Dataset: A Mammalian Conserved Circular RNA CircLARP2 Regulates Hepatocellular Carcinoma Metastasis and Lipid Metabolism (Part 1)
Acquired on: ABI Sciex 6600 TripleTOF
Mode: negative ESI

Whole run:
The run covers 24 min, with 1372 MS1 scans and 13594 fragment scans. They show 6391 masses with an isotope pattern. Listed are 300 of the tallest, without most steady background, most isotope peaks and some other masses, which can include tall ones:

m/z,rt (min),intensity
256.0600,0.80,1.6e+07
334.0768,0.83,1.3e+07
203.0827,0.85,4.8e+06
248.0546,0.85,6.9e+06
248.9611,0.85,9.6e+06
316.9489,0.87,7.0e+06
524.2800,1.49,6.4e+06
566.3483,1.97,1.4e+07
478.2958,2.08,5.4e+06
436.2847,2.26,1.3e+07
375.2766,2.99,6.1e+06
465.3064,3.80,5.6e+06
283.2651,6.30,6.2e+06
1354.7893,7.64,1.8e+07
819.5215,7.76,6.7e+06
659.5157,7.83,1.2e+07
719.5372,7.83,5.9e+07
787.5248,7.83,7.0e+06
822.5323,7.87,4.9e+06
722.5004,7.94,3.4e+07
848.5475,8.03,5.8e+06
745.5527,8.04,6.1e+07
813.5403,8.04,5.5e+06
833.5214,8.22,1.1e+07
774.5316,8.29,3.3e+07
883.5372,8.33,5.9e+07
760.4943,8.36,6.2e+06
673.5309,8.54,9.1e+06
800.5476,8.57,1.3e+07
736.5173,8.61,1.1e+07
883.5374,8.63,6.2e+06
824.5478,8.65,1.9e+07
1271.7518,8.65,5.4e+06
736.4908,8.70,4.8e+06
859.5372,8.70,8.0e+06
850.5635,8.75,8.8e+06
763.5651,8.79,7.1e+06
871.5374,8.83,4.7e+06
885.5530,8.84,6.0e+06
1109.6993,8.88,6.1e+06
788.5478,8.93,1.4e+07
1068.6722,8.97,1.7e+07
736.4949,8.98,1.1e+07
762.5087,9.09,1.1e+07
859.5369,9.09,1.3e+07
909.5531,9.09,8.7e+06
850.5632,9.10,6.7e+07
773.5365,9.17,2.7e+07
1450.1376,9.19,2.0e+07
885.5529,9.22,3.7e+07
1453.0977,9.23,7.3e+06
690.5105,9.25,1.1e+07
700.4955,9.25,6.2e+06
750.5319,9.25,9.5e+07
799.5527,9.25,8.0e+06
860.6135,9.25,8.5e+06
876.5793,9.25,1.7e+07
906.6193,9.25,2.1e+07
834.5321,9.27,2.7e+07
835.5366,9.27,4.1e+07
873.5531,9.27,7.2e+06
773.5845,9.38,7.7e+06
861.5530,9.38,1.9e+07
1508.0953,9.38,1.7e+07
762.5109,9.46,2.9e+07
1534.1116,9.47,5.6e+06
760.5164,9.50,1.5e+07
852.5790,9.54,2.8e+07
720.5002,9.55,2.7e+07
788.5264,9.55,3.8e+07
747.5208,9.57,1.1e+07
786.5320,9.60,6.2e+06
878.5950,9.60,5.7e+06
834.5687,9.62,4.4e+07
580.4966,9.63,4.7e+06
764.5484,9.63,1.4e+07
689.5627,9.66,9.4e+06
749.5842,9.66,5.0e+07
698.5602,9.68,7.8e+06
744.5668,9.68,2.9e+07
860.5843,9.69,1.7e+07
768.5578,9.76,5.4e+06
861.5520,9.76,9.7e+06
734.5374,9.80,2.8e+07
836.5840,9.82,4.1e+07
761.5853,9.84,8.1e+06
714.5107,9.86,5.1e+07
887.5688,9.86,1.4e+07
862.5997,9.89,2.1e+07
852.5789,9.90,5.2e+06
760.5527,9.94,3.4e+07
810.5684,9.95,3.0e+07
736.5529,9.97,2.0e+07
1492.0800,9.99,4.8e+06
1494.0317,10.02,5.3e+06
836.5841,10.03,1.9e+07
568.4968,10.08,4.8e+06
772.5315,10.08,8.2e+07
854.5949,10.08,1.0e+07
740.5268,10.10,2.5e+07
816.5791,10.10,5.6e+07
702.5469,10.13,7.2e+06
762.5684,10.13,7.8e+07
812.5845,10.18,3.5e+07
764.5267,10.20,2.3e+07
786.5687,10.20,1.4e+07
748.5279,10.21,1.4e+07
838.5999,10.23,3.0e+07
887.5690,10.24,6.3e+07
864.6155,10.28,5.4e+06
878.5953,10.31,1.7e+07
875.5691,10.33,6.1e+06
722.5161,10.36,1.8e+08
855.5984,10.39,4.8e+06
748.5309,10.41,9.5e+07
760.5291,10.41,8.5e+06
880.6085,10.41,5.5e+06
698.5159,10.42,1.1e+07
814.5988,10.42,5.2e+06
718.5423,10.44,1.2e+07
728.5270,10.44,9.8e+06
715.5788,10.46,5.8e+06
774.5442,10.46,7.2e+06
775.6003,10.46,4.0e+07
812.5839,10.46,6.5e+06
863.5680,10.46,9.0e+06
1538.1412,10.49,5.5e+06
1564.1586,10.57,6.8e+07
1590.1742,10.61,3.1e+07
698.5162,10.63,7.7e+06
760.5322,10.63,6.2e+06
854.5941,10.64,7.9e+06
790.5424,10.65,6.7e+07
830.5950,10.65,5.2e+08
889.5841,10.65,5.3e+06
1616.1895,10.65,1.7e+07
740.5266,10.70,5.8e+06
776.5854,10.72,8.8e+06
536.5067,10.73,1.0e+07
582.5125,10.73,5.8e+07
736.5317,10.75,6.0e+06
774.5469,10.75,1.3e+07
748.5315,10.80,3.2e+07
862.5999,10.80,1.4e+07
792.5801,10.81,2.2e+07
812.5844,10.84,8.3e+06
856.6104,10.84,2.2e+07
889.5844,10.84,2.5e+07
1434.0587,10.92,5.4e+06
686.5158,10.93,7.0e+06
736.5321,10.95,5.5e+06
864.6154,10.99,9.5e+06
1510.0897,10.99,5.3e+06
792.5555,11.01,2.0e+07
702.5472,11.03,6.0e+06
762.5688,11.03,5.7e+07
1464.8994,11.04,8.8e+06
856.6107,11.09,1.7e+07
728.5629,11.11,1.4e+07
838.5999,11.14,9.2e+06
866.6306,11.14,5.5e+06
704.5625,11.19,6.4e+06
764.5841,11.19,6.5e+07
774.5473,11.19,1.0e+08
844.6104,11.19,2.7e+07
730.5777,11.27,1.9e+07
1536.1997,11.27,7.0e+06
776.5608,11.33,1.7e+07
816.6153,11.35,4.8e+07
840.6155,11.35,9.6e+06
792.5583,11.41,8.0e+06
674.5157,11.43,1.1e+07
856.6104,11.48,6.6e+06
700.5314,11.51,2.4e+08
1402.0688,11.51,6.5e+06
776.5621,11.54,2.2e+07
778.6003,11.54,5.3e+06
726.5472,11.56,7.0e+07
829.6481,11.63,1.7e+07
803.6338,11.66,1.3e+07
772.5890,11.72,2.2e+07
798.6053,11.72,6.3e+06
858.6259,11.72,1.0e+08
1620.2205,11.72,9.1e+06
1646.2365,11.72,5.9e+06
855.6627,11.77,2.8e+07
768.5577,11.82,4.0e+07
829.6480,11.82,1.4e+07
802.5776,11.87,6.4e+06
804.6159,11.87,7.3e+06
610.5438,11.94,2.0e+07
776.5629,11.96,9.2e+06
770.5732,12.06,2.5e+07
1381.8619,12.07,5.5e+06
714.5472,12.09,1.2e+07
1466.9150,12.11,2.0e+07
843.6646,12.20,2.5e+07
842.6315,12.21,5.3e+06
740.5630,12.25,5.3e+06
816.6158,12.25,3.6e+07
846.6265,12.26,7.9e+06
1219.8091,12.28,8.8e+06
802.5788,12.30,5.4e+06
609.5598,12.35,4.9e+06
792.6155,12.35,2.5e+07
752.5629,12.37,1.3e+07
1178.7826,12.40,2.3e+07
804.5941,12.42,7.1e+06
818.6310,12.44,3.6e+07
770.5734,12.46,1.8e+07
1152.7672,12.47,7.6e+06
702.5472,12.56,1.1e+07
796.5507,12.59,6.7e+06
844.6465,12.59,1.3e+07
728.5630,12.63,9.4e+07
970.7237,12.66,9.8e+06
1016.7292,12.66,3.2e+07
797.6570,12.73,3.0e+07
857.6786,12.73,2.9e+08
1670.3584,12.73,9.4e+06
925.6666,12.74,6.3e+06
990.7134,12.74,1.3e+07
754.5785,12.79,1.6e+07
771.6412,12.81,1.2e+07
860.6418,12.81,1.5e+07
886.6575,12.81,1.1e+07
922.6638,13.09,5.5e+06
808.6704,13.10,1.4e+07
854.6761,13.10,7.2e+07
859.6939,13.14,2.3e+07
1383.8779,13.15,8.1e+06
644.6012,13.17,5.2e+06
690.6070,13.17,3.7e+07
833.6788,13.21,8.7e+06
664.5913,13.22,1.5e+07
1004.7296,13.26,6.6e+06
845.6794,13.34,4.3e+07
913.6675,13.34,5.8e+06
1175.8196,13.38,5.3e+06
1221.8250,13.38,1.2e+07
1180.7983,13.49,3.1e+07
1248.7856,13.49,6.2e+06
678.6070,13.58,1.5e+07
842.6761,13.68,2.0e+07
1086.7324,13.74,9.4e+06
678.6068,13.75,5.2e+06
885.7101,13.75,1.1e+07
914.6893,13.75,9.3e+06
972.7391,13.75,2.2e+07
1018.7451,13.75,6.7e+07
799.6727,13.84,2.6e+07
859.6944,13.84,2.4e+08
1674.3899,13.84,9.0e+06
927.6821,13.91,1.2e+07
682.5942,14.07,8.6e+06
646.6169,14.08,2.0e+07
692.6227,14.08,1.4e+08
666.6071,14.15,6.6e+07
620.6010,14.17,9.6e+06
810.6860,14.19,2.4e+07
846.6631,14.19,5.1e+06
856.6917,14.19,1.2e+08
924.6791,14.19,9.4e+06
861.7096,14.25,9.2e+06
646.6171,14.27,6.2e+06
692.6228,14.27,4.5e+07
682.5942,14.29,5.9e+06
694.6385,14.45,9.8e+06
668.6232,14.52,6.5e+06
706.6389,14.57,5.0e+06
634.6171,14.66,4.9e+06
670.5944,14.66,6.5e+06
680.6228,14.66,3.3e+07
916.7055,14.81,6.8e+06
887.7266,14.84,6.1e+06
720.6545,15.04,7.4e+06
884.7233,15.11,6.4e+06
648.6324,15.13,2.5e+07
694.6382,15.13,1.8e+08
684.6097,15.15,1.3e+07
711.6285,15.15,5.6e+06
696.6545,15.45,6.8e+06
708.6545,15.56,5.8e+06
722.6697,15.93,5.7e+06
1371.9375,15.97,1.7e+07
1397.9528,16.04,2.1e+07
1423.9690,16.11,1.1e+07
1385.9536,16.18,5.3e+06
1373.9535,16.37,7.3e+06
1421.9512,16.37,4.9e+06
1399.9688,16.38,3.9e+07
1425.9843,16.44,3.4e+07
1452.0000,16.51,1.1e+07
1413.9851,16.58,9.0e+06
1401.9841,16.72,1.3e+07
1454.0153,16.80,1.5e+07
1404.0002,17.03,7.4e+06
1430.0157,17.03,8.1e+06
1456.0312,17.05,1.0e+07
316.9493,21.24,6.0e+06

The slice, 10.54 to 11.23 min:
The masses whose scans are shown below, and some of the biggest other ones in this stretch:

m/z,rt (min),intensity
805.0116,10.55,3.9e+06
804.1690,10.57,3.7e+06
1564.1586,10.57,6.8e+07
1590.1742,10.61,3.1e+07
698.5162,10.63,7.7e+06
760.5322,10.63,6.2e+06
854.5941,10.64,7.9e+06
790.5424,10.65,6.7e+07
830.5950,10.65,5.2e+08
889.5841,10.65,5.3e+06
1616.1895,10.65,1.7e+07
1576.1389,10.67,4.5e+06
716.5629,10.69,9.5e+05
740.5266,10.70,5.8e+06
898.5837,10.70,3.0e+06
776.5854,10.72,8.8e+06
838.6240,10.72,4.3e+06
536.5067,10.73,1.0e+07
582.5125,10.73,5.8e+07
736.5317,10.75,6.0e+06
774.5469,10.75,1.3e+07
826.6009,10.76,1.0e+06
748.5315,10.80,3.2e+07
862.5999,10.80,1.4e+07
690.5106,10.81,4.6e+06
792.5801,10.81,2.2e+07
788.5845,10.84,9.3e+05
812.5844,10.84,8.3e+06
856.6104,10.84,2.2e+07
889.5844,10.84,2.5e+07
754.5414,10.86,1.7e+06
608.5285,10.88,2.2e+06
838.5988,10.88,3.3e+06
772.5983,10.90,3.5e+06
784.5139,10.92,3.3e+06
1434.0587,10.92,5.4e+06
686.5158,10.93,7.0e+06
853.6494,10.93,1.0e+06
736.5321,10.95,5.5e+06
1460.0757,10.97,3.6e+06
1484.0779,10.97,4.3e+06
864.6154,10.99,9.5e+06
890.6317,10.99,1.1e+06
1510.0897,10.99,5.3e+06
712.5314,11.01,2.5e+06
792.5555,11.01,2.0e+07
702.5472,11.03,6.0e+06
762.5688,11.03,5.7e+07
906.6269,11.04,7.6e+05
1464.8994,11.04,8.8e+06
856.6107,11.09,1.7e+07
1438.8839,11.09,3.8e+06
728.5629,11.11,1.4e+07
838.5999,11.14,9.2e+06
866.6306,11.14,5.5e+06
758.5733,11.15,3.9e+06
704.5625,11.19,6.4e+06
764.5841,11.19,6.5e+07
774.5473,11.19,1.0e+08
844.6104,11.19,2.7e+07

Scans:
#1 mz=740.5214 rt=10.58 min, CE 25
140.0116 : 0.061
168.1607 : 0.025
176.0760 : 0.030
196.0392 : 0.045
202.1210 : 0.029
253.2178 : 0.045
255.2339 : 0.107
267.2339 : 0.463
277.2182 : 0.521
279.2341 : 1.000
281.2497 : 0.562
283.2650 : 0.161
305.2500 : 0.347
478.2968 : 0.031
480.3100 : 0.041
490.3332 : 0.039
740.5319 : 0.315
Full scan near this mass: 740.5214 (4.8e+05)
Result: Best ion formula, uncertain: C39H76NNaO8P-. This ion alone may not settle the call. Estimated probability 0.52.
Peak formulas, by exact mass: 253.2178 = C16H29O2-; 255.2339 = C16H31O2-; 267.2339 = C17H31O2-; 277.2182 = C18H29O2-; 279.2341 = C18H31O2-; 281.2497 = C18H33O2-; 283.2650 = C18H35O2-; 305.2500 = C20H33O2-; 740.5319 = C39H76NNaO8P- (precursor)

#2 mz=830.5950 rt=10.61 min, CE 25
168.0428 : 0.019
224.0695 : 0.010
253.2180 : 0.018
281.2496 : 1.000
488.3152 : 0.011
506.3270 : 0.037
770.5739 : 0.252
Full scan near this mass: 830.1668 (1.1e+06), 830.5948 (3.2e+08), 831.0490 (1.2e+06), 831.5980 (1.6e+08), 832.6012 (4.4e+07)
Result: PC 18:1_18:1, C44H84NO8P, [M+HCOO]-; phosphatidylcholine by its class-specific fragments. Double-bond positions are not determined.
Peak formulas, by exact mass: 281.2496 = C18H33O2-; 770.5739 = C43H81NO8P-

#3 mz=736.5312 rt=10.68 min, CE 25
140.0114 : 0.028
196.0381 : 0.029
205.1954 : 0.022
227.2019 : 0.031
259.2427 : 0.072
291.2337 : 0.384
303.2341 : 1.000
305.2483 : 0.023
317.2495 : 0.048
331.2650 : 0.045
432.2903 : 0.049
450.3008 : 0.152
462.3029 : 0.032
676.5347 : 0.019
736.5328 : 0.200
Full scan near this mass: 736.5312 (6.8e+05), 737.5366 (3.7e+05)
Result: Best ion formula, uncertain: C42H75NO7P-.
Peak formulas, by exact mass: 291.2337 = C19H31O2-; 303.2341 = C20H31O2-; 317.2495 = C21H33O2-; 331.2650 = C22H35O2-; 432.2903 = C22H43NO5P-; 450.3008 = C22H45NO6P-; 736.5328 = C42H75NO7P- (precursor)

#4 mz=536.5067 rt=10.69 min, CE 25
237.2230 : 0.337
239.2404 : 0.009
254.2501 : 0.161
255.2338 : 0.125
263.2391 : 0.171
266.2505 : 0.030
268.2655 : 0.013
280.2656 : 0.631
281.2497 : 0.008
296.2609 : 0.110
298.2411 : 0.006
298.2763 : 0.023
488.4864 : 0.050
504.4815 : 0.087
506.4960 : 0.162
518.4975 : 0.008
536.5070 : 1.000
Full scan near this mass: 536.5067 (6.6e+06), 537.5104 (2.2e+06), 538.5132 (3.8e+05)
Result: Cer 34:1;O2, C34H67NO3, [M-H]- (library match). (ceramide).
Peak formulas, by exact mass: 237.2230 = C16H29O-; 254.2501 = C16H32NO-; 255.2338 = C16H31O2-; 263.2391 = C18H31O-; 280.2656 = C18H34NO-; 296.2609 = C18H34NO2-; 488.4864 = C33H62NO-; 504.4815 = C33H62NO2-; 506.4960 = C33H64NO2-; 536.5070 = C34H66NO3- (precursor)

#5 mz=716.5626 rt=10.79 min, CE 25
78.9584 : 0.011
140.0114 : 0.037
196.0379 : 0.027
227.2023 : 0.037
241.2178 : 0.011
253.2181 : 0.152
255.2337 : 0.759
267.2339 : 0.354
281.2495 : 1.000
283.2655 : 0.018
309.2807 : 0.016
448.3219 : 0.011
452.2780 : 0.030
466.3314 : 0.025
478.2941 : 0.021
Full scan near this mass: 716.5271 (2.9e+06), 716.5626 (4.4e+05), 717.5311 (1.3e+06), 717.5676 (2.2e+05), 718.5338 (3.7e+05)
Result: A weak lead: PC O-32:1, C40H80NO7P, [M-H]-. Estimated probability 0.50. The spectrum may be mixed.
Peak formulas, by exact mass: 253.2181 = C16H29O2-; 255.2337 = C16H31O2-; 267.2339 = C17H31O2-; 281.2495 = C18H33O2-

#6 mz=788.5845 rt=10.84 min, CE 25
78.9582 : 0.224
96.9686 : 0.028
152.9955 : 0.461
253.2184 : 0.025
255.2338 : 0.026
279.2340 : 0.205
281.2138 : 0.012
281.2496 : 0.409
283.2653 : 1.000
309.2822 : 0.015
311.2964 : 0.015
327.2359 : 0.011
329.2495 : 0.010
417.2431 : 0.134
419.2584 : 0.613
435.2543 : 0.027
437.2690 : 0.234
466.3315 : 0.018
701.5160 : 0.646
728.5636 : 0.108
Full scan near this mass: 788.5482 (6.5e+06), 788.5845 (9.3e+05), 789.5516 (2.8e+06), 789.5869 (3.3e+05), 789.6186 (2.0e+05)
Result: Best ion formula, uncertain: C43H83NO9P-. Estimated probability 0.82. Class: Glycerophospholipids. The spectrum may be mixed.
Peak formulas, by exact mass: 152.9955 = C3H6O5P-; 279.2340 = C18H31O2-; 281.2496 = C18H33O2-; 283.2653 = C18H35O2-; 417.2431 = C21H38O6P-; 419.2584 = C21H40O6P-; 437.2690 = C21H42O7P-; 701.5160 = C39H74O8P-; 728.5636 = C41H79NO7P-

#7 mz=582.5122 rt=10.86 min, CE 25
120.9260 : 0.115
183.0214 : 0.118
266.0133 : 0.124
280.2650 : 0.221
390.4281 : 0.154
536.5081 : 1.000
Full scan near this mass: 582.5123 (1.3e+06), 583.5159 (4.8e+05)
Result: Appears at about the same time as scan 4, and the two masses fit one molecule, C34H67NO3, as [M-H]- there and [M+HCOO]- here. So this ion is probably C35H68NO5-.

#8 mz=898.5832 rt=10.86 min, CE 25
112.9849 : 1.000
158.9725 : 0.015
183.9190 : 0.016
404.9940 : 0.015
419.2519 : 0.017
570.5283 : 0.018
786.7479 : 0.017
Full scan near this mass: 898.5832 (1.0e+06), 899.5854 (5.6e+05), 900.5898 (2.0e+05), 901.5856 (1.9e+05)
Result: This mass peaks at the same time as that of scan 2, and together they fit one molecule, C44H84NO8P, as [M+HCOO]- there and [M+HCOO+HCOONa]- here. The ion is then C46H86NNaO12P-.

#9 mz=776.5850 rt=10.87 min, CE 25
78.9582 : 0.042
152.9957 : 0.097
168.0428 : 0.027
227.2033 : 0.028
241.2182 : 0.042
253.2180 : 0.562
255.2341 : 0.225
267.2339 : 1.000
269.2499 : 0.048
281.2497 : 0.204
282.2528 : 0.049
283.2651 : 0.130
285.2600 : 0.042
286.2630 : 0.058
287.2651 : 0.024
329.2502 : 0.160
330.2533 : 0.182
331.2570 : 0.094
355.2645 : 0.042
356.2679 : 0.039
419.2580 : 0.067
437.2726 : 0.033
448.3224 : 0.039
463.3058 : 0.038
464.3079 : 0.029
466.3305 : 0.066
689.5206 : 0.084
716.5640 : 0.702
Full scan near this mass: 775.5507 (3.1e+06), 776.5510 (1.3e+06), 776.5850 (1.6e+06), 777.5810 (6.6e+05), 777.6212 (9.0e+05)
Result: A weak lead: PC O-33:1, C41H82NO7P, [M+HCOO]-. Estimated probability 0.63.
Peak formulas, by exact mass: 152.9957 = C3H6O5P-; 241.2182 = C15H29O2-; 253.2180 = C16H29O2-; 255.2341 = C16H31O2-; 267.2339 = C17H31O2-; 269.2499 = C17H33O2-; 281.2497 = C18H33O2-; 283.2651 = C18H35O2-; 285.2600 = C21H33-; 329.2502 = C22H33O2-; 355.2645 = C24H35O2-; 419.2580 = C21H40O6P-; 466.3305 = C23H49NO6P-; 716.5640 = C40H79NO7P-

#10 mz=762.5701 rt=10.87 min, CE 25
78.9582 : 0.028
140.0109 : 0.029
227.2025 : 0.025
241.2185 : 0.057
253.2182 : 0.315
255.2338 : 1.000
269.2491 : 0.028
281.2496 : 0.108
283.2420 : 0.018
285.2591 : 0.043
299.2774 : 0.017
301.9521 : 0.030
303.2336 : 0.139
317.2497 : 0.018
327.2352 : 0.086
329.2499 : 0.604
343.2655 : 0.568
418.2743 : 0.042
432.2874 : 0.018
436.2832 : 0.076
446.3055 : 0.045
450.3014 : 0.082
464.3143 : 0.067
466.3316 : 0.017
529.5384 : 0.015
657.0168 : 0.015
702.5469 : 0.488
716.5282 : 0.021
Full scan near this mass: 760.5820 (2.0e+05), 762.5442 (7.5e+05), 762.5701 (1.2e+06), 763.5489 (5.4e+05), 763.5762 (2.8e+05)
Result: Ion C41H81NO9P-, likely [M+HCOO]- of C40H80NO7P; structure open. Estimated probability 0.83. Class: Glycerophospholipids.
Peak formulas, by exact mass: 241.2185 = C15H29O2-; 253.2182 = C16H29O2-; 255.2338 = C16H31O2-; 281.2496 = C18H33O2-; 285.2591 = C21H33-; 303.2336 = C20H31O2-; 329.2499 = C22H33O2-; 343.2655 = C23H35O2-; 418.2743 = C21H41NO5P-; 446.3055 = C23H45NO5P-; 450.3014 = C22H45NO6P-; 702.5469 = C39H77NO7P-

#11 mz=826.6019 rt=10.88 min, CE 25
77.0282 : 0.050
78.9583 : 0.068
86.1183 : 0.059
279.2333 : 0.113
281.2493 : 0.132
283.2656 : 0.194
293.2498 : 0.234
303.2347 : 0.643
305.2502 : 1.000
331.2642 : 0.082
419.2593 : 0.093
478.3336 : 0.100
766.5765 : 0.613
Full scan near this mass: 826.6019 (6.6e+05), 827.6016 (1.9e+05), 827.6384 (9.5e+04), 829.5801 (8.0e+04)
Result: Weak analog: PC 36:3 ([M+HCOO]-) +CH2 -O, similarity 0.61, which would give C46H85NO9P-.

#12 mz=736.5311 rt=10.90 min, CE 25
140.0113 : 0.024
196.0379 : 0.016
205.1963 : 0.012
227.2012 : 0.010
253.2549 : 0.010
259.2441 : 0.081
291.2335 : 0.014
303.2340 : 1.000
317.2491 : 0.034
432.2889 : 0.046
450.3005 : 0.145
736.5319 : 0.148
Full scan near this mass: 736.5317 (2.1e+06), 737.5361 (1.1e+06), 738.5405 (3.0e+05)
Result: Best ion formula, uncertain: C42H75NO7P-.
Peak formulas, by exact mass: 259.2441 = C19H31-; 303.2340 = C20H31O2-; 432.2889 = C22H43NO5P-; 450.3005 = C22H45NO6P-; 736.5319 = C42H75NO7P- (precursor)

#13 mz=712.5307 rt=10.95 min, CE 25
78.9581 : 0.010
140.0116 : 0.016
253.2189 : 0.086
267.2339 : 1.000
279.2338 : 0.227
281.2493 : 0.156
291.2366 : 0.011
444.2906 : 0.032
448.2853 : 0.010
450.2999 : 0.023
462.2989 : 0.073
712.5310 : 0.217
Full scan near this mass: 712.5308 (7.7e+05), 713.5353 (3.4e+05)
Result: Best ion formula, uncertain: C40H75NO7P-.
Peak formulas, by exact mass: 253.2189 = C16H29O2-; 267.2339 = C17H31O2-; 279.2338 = C18H31O2-; 281.2493 = C18H33O2-; 712.5310 = C40H75NO7P- (precursor)

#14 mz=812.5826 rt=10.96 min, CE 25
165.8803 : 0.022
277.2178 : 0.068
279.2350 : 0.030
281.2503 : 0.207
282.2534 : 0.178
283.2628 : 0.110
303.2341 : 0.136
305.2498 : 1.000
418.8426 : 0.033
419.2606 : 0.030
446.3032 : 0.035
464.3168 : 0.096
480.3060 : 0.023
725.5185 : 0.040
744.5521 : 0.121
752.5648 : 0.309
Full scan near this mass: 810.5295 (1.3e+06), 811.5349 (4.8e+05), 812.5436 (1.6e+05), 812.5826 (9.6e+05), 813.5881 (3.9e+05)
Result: Ion C45H83NO9P-, likely [M+HCOO]- of C44H82NO7P; structure open. Estimated probability 0.91. Class: Glycerophospholipids. This scan alone may not settle the call.
Peak formulas, by exact mass: 277.2178 = C18H29O2-; 281.2503 = C18H33O2-; 303.2341 = C20H31O2-; 305.2498 = C20H33O2-; 464.3168 = C23H47NO6P-

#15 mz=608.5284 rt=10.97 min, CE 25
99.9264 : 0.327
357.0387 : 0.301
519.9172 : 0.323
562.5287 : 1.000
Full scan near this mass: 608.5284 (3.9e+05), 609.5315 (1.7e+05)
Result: Best ion formula, uncertain: C37H70NO5-.

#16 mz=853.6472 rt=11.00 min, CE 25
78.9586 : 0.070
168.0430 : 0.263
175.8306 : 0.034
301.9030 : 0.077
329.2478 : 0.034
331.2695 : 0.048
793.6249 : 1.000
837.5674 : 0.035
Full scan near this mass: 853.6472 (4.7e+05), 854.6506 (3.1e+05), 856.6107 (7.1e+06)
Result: Probably SM 42:4;O2, C47H89N2O6P, as [M+HCOO]-. Estimated probability 0.86.
Peak formulas, by exact mass: 78.9586 = O3P-; 168.0430 = C4H11NO4P-; 793.6249 = C46H86N2O6P-

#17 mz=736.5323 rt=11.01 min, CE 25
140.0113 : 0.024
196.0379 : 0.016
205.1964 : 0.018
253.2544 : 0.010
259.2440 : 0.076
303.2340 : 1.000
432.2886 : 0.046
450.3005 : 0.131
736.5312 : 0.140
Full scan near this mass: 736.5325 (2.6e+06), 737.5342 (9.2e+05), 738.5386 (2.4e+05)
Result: Best ion formula, uncertain: C42H75NO7P-.
Peak formulas, by exact mass: 259.2440 = C19H31-; 303.2340 = C20H31O2-; 432.2886 = C22H43NO5P-; 450.3005 = C22H45NO6P-; 736.5312 = C42H75NO7P- (precursor)

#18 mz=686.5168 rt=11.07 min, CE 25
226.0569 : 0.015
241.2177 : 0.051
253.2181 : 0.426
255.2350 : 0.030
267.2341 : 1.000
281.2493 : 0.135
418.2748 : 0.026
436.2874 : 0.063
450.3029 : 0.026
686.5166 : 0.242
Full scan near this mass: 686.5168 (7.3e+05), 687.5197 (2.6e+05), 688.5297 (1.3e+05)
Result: Ion C38H73NO7P-, likely [M-H]- of C38H74NO7P; structure open. Estimated probability 0.99. Class: Glycerophospholipids.
Peak formulas, by exact mass: 241.2177 = C15H29O2-; 253.2181 = C16H29O2-; 267.2341 = C17H31O2-; 281.2493 = C18H33O2-; 686.5166 = C38H73NO7P- (precursor)

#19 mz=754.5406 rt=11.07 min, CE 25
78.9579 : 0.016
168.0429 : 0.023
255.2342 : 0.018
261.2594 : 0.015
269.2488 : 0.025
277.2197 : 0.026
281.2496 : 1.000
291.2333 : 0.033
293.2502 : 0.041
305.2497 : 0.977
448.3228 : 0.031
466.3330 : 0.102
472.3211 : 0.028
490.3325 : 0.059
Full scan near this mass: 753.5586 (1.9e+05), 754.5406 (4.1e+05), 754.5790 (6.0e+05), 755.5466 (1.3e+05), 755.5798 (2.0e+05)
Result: Probably PC 34:3, C42H78NO8P, as [M-H]-. Estimated probability 0.79. The spectrum may be mixed.
Peak formulas, by exact mass: 281.2496 = C18H33O2-; 293.2502 = C19H33O2-; 305.2497 = C20H33O2-; 466.3330 = C23H49NO6P-; 490.3325 = C25H49NO6P-

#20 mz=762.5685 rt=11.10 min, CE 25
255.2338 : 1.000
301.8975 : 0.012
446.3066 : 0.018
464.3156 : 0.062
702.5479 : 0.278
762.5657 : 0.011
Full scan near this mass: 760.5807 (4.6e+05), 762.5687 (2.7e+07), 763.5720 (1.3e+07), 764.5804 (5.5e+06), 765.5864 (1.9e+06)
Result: Ion C41H81NO9P-, likely [M+HCOO]- of C40H80NO7P; structure open. Estimated probability 0.90. Class: Glycerophospholipids.
Peak formulas, by exact mass: 255.2338 = C16H31O2-; 464.3156 = C23H47NO6P-; 702.5479 = C39H77NO7P-; 762.5657 = C41H81NO9P- (precursor)

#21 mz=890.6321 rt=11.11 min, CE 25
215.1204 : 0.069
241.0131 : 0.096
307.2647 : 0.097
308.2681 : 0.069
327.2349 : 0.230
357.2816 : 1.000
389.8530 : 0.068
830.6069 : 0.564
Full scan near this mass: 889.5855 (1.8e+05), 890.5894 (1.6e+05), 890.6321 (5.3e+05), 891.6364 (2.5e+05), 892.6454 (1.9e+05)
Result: Lipid PC O-42:7 (C50H88NO7P, [M+HCOO]-); chains and positions are not fixed. Estimated probability 0.94.
Peak formulas, by exact mass: 241.0131 = C6H10O8P-; 307.2647 = C20H35O2-; 327.2349 = C22H31O2-; 357.2816 = C24H37O2-

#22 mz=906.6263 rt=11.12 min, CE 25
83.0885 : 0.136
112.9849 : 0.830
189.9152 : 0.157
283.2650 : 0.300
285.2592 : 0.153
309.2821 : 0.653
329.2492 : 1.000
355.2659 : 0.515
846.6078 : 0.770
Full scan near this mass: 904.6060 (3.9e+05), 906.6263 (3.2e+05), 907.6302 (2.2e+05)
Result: Fragments are those of a phosphatidylcholine. Mass fits PC 42:6, C50H88NO8P, as [M+HCOO]-.
Peak formulas, by exact mass: 283.2650 = C18H35O2-; 285.2592 = C21H33-; 329.2492 = C22H33O2-; 355.2659 = C24H35O2-

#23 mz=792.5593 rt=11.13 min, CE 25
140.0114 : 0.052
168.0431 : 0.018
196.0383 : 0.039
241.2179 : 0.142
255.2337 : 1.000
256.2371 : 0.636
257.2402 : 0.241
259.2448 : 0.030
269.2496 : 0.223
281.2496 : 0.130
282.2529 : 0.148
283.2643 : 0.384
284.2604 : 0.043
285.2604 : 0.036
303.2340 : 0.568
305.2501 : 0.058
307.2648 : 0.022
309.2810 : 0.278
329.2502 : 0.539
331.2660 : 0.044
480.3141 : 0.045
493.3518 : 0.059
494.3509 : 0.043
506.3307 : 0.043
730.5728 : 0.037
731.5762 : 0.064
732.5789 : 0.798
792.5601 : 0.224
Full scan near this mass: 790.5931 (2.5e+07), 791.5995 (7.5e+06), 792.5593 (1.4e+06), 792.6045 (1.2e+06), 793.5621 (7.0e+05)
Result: [M-H]- of PE 40:5, C45H80NO8P (rule-based lipid annotation).
Peak formulas, by exact mass: 140.0114 = C2H7NO4P-; 241.2179 = C15H29O2-; 255.2337 = C16H31O2-; 269.2496 = C17H33O2-; 281.2496 = C18H33O2-; 283.2643 = C18H35O2-; 284.2604 = C17H34NO2-; 303.2340 = C20H31O2-; 305.2501 = C20H33O2-; 309.2810 = C20H37O2-; 329.2502 = C22H33O2-; 331.2660 = C22H35O2-; 792.5601 = C45H79NO8P- (precursor)

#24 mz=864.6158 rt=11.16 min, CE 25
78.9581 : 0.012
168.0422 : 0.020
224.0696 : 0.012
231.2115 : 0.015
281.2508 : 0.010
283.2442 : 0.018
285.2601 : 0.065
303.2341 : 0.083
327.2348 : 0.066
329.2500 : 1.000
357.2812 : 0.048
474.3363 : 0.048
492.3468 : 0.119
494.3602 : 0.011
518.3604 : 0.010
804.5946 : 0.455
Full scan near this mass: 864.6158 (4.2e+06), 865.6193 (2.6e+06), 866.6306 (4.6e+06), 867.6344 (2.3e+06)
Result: Ion C49H87NO9P-, likely [M+HCOO]- of C48H86NO7P; structure open. Estimated probability 0.97. Class: Glycerophospholipids.
Peak formulas, by exact mass: 285.2601 = C21H33-; 303.2341 = C20H31O2-; 327.2348 = C22H31O2-; 329.2500 = C22H33O2-; 357.2812 = C24H37O2-; 474.3363 = C25H49NO5P-; 492.3468 = C25H51NO6P-; 804.5946 = C47H83NO7P-

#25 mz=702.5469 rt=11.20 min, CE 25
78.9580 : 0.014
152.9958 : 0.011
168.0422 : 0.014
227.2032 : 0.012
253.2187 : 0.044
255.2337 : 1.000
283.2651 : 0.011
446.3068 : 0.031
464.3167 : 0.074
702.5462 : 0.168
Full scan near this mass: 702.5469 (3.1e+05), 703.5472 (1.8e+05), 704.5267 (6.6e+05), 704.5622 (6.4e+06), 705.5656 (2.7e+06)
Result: Elutes with scan 20, whose fragments include this mass, so it may be a piece formed before the scan. From this scan alone: Ion C39H77NO7P-, likely [M-H]- of C39H78NO7P; structure open. Estimated probability 0.99. Class: Glycerophospholipids.
Peak formulas, by exact mass: 253.2187 = C16H29O2-; 255.2337 = C16H31O2-; 464.3167 = C23H47NO6P-; 702.5462 = C39H77NO7P- (precursor)

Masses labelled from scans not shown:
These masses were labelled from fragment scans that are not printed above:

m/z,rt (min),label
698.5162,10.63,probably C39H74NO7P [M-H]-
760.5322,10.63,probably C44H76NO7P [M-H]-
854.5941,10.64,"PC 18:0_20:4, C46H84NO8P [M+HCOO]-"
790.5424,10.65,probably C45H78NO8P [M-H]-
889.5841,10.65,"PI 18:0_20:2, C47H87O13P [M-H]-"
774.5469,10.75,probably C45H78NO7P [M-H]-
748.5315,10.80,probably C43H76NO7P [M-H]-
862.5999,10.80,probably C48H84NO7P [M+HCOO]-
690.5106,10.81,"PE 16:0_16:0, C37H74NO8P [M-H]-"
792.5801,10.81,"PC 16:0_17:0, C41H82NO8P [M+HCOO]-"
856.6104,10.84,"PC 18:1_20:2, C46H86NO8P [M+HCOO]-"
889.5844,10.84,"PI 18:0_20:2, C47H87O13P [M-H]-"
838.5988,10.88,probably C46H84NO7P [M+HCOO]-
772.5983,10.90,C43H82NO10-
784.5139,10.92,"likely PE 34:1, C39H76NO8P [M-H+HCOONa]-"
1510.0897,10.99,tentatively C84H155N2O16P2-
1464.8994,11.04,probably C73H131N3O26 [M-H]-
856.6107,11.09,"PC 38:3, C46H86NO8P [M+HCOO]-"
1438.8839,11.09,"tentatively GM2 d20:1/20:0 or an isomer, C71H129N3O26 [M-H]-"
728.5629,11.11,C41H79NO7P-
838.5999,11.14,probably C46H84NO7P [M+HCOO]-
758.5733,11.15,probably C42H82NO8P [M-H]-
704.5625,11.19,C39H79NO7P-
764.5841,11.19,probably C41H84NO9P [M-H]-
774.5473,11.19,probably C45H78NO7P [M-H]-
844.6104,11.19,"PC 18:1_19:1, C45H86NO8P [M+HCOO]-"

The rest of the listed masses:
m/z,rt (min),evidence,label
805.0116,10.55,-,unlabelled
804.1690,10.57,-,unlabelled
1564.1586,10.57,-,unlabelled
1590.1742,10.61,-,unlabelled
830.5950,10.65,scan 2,"PC 18:1_18:1, C44H84NO8P [M+HCOO]-"
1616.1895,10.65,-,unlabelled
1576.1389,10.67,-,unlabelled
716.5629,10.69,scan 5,"tentatively PC O-32:1, C40H80NO7P [M-H]- (the spectrum may be mixed)"
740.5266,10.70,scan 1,tentatively C39H76NNaO8P-
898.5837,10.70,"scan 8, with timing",probably [M+HCOO+HCOONa]- of the molecule that gives 830.5950 (PC 18:1_18:1)
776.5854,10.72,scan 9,"tentatively PC O-33:1, C41H82NO7P [M+HCOO]-"
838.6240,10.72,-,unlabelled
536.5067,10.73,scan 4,"putatively Cer 34:1;O2, C34H67NO3 [M-H]-"
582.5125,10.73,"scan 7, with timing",probably [M+HCOO]- of the molecule that gives 536.5067 (putatively Cer 34:1;O2)
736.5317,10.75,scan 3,tentatively C42H75NO7P-
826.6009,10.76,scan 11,unlabelled
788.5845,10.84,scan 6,tentatively C43H83NO9P- (the spectrum may be mixed)
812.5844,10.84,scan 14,probably C44H82NO7P [M+HCOO]-
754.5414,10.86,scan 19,"likely PC 34:3, C42H78NO8P [M-H]- (the spectrum may be mixed)"
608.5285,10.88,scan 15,tentatively C37H70NO5-
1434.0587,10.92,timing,probably [2M-H]- of the molecule that gives 784.5139 (likely PE 34:1)
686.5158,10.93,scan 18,probably C38H74NO7P [M-H]-
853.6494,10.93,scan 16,"likely SM 42:4;O2, C47H89N2O6P [M+HCOO]-"
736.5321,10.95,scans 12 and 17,tentatively C42H75NO7P-
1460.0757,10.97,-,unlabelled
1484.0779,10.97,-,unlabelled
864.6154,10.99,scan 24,probably C48H86NO7P [M+HCOO]-
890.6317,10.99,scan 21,"PC O-42:7, C50H88NO7P [M+HCOO]-"
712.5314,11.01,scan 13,tentatively C40H75NO7P-
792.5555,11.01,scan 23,"PE 40:5, C45H80NO8P [M-H]-"
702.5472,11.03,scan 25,probably C39H78NO7P [M-H]-
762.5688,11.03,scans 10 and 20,probably C40H80NO7P [M+HCOO]-
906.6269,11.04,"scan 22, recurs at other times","PC 42:6, C50H88NO8P [M+HCOO]- (perhaps background, or a peak's tail)"
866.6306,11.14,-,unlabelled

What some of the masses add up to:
- At 10.65 min, 2 masses probably come from one molecule, PC 18:1_18:1 (C44H84NO8P): 830.5950 [M+HCOO]- and 898.5837 [M+HCOO+HCOONa]-.
- At 10.73 min, 2 masses probably come from one molecule, putatively Cer 34:1;O2 (C34H67NO3): 536.5067 [M-H]- and 582.5125 [M+HCOO]-.
- At 10.92 min, 2 masses probably come from one molecule, likely PE 34:1 (C39H76NO8P): 784.5139 [M-H+HCOONa]- and 1434.0587 [2M-H]-.